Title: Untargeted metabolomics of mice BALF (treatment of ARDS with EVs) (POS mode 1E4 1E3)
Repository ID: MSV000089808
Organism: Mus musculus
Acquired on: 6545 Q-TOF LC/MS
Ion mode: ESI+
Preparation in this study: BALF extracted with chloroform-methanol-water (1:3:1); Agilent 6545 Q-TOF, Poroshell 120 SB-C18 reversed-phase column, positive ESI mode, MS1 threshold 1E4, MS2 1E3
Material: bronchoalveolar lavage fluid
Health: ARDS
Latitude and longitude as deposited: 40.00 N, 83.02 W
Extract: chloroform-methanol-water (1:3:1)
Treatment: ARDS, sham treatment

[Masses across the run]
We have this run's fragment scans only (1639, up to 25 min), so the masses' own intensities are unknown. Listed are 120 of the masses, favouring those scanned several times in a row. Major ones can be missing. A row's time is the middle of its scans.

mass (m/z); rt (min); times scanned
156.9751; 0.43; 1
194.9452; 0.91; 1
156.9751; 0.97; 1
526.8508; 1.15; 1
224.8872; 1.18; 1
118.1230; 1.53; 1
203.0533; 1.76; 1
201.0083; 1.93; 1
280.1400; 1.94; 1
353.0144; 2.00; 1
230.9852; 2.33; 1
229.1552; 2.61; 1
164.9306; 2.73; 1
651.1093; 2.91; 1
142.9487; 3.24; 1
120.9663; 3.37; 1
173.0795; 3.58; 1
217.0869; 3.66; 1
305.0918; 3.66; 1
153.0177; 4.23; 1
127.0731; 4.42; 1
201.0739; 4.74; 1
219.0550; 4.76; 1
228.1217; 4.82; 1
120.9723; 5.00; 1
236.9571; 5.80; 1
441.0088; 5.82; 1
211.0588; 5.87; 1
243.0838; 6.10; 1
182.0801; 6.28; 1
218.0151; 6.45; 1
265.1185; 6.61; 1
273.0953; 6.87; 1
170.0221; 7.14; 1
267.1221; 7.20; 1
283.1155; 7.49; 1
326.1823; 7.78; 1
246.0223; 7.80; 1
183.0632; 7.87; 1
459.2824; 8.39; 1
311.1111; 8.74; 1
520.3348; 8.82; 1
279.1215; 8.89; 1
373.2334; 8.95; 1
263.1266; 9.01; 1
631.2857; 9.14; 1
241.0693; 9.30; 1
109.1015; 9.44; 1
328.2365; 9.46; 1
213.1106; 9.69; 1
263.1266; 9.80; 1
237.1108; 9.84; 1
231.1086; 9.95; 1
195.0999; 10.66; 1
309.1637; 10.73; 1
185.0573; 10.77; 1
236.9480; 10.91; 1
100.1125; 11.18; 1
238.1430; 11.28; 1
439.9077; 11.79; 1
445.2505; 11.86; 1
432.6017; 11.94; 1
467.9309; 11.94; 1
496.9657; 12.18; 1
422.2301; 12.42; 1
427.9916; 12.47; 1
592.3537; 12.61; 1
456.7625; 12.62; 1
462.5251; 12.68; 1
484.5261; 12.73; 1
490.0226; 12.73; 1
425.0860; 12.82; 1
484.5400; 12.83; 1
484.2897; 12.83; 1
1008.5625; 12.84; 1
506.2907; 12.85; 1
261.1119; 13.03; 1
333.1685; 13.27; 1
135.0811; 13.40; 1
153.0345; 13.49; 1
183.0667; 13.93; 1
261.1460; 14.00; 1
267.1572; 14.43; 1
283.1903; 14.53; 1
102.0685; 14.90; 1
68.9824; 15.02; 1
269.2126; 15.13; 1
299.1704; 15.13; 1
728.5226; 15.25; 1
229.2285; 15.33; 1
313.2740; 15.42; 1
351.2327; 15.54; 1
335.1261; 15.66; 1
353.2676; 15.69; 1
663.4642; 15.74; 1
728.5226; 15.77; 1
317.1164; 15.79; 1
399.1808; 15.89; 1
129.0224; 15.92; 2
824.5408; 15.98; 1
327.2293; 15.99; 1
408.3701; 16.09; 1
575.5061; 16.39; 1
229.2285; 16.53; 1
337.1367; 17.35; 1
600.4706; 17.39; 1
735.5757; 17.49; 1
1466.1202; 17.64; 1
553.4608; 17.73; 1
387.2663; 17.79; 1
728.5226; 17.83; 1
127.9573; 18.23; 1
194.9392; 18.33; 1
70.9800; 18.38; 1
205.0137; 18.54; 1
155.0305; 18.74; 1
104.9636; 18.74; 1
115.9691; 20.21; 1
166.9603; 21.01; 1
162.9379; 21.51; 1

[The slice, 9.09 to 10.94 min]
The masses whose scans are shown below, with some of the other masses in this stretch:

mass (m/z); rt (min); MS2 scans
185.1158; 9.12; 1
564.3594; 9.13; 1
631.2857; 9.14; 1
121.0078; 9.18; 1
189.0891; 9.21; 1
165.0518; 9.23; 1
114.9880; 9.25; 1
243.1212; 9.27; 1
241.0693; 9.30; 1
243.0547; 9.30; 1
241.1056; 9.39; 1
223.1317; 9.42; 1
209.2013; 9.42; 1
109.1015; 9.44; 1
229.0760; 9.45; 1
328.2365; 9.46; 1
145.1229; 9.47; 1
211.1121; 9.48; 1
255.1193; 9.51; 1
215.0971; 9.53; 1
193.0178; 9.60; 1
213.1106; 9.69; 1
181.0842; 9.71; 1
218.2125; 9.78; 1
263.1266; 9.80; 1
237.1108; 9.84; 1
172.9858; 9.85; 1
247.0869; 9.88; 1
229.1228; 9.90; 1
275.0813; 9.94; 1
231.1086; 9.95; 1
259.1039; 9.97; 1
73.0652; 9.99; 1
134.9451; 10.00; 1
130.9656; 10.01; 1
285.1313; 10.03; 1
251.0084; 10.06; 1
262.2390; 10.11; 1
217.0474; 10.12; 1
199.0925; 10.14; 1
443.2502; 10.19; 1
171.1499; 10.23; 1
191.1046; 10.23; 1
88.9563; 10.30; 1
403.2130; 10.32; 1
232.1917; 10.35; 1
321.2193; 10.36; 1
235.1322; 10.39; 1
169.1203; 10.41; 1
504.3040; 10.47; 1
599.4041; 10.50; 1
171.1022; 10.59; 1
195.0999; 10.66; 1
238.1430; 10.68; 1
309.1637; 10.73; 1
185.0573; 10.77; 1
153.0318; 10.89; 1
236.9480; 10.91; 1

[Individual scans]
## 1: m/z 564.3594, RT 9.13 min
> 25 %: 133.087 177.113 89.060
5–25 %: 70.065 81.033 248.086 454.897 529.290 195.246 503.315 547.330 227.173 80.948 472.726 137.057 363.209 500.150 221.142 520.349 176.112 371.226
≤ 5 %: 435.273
Likely dodecaethylene glycol, OCCOCCOCCOCCOCCOCCOCCOCCOCCOCCOCCOCCO (C24H50O13, [M+NH4]+).
Structure candidates for C24H50O13 [M+NH4]+, most likely first:
- dodecaethylene glycol, OCCOCCOCCOCCOCCOCCOCCOCCOCCOCCOCCOCCO 0.82
- other 0.18

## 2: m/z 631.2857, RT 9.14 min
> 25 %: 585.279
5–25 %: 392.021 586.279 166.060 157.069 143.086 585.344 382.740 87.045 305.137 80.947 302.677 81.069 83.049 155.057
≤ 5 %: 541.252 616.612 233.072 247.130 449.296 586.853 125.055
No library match. No formula scored well. Precursor loses CH2O2 to 585.279.

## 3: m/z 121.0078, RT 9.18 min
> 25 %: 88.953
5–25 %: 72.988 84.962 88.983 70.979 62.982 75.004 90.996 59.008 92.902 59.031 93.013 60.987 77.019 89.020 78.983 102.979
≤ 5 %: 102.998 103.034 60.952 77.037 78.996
Reads as inorganic or metal-containing ion. A better scan would help confirm this.

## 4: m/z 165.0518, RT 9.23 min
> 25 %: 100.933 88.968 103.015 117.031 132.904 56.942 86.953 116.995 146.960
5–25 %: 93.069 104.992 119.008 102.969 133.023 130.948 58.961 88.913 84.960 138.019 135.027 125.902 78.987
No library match. No formula scored well.

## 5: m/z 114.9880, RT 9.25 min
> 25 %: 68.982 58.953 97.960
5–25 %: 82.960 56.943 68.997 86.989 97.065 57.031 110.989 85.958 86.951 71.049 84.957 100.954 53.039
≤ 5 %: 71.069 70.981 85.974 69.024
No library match. No formula scored well. Precursor loses NH3 to 97.960, CH4O to 82.960, CH2O2 to 68.982.

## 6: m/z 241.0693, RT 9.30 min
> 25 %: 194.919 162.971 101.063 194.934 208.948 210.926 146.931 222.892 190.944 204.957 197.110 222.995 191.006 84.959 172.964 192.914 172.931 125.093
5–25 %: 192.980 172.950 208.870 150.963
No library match. No formula scored well.

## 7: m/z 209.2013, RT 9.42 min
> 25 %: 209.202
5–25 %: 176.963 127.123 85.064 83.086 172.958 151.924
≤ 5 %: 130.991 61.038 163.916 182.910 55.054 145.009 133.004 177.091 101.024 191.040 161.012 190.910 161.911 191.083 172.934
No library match. No formula scored well.

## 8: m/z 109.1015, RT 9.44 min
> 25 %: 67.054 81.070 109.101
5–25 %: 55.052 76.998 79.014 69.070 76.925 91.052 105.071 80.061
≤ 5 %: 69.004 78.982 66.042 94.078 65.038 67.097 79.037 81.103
Ion formula C8H13+; adduct and structure open.

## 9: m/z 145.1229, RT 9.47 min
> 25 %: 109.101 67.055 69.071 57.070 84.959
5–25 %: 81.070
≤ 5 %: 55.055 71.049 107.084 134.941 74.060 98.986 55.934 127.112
Assigned ions: 109.101 C8H13+, 67.055 C5H7+. Ion C8H17O2+, likely [M+H]+ of C8H16O2; structure open.

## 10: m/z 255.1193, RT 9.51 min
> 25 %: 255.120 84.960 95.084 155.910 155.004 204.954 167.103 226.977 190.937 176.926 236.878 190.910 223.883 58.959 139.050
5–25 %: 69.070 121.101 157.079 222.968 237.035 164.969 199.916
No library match. No formula scored well.

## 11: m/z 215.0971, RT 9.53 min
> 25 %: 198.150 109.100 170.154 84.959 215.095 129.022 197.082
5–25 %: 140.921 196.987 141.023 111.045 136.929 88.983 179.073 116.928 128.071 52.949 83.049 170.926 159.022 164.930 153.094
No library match. No formula scored well.

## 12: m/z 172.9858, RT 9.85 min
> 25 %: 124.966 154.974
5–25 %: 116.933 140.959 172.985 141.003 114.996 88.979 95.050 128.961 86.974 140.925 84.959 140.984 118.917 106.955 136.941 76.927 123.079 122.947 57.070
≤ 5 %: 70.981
Reads as inorganic or metal-containing ion. A better scan would help confirm this.

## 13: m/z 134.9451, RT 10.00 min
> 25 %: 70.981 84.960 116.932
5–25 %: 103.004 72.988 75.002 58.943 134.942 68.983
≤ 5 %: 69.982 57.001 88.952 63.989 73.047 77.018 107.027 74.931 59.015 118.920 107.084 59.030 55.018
Reads as inorganic or metal-containing ion.

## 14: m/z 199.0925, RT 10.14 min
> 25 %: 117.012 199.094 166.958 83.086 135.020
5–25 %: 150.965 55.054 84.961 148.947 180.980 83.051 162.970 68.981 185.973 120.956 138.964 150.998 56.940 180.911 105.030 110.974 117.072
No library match. No formula scored well.

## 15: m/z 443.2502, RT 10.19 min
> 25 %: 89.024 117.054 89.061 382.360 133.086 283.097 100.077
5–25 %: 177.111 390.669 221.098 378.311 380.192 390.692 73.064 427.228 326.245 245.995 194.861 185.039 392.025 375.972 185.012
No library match. No formula scored well.

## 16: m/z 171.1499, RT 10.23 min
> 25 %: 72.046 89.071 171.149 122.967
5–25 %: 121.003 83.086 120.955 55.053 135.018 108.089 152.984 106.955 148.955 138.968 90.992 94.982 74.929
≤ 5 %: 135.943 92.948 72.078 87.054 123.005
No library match. Tentative formulas, best first: C9H19N2O+, score 0.22.

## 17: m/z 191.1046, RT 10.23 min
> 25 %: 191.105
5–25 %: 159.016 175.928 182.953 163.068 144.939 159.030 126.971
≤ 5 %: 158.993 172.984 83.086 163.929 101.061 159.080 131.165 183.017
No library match. No formula scored well.

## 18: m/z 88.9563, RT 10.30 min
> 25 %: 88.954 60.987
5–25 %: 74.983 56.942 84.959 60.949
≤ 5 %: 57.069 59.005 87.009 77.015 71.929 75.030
Reads as inorganic or metal-containing ion.

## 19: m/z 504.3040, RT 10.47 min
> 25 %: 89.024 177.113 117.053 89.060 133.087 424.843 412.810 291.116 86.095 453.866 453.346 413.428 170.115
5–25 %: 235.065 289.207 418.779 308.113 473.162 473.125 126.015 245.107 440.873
Best ion formula, uncertain: C21H46NO12+. This spectrum alone may not be enough to confirm it.

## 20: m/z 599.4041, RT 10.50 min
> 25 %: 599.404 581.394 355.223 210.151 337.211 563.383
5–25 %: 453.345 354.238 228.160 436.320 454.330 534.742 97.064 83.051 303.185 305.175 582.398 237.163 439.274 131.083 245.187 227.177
Ion C30H55N4O8+, likely [M+H]+ of C30H54N4O8; structure open.
Structure candidates for C30H54N4O8 [M+H]+, most likely first:
- O=C(O)CCCCC(=O)NCCCCCCNC(=O)CCCCC(=O)NCCCCCCNC(=O)CCCCC(=O)O (in silico) 0.13
- O=C(O)CCCCCNC(=O)CCCCCNC(=O)CCCCCNC(=O)CCCCCNC(=O)CCCCC(=O)O 0.05
- O=C(O)CCCCCNC(=O)CCCCCNC(=O)CCCCC(=O)NCCCCCC(=O)NCCCCCC(=O)O 0.03
- other 0.79

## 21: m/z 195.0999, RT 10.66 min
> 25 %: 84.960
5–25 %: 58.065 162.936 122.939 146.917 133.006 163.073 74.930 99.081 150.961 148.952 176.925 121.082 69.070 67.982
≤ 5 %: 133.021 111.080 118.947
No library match. No formula scored well. Precursor loses CH4O to 163.073.

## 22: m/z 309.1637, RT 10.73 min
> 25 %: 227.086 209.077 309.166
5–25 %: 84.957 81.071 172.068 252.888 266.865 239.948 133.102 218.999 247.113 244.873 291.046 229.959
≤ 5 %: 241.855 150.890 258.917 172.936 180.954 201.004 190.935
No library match. No formula scored well.

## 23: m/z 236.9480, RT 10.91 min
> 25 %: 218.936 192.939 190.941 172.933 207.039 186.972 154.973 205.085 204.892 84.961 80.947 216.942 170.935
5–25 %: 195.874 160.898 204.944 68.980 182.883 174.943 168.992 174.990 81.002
Ion C6H3Cl2N2O4+, likely [M+H]+ of C6H2Cl2N2O4; structure open. Some main peaks are unassigned, so the spectrum may be mixed.

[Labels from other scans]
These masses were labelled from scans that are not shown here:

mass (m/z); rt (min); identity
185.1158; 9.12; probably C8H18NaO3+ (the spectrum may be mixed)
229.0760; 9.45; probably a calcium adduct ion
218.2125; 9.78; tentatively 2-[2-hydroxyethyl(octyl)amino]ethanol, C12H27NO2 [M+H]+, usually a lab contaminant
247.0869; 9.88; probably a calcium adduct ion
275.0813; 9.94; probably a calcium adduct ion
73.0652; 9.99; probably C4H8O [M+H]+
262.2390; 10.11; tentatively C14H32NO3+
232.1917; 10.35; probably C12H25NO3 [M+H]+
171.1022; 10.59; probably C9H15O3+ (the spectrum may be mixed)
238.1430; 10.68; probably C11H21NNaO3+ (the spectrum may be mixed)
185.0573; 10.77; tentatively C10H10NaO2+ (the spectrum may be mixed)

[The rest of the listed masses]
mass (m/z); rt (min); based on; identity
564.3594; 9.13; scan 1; likely dodecaethylene glycol, C24H50O13 [M+NH4]+, usually a lab contaminant
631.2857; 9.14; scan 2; unlabelled
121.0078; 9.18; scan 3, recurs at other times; probably an inorganic or metal-containing ion (perhaps background, or a peak's tail)
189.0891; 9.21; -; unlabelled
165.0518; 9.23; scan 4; unlabelled
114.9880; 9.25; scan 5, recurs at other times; unlabelled (perhaps background, or a peak's tail)
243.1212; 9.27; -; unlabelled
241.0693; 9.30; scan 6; unlabelled
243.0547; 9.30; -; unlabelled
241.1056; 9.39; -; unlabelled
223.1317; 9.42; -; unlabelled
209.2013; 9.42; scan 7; unlabelled
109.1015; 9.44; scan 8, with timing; probably [M+H-2H2O]+ of the molecule that gives 145.1229 (C8H16O2)
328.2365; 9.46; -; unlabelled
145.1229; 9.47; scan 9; probably C8H16O2 [M+H]+
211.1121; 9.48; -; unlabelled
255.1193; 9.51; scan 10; unlabelled
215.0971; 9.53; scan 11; unlabelled
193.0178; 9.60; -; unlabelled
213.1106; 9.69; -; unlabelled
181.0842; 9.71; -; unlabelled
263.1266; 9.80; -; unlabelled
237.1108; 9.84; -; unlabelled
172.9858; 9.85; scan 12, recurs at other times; probably an inorganic or metal-containing ion (perhaps background, or a peak's tail)
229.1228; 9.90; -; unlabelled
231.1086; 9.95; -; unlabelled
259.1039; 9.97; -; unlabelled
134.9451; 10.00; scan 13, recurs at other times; probably an inorganic or metal-containing ion (perhaps background, or a peak's tail)
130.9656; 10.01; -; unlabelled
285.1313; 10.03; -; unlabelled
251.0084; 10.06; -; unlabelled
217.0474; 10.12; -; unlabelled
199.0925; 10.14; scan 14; unlabelled
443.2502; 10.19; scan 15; unlabelled
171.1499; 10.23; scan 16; unlabelled
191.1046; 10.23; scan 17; unlabelled
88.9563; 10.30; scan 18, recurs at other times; probably an inorganic or metal-containing ion (perhaps background, or a peak's tail)
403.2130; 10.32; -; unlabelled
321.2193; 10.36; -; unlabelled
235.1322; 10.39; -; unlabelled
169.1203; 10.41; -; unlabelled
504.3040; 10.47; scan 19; tentatively C21H46NO12+
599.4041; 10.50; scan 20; probably C30H54N4O8 [M+H]+
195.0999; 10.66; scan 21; unlabelled
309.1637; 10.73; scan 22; unlabelled
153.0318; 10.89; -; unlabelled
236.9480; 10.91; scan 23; probably C6H2Cl2N2O4 [M+H]+ (the spectrum may be mixed)

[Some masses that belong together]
- At 9.47 min, 2 masses probably come from one molecule, C8H16O2: 145.1229 [M+H]+ and 109.1015 [M+H-2H2O]+.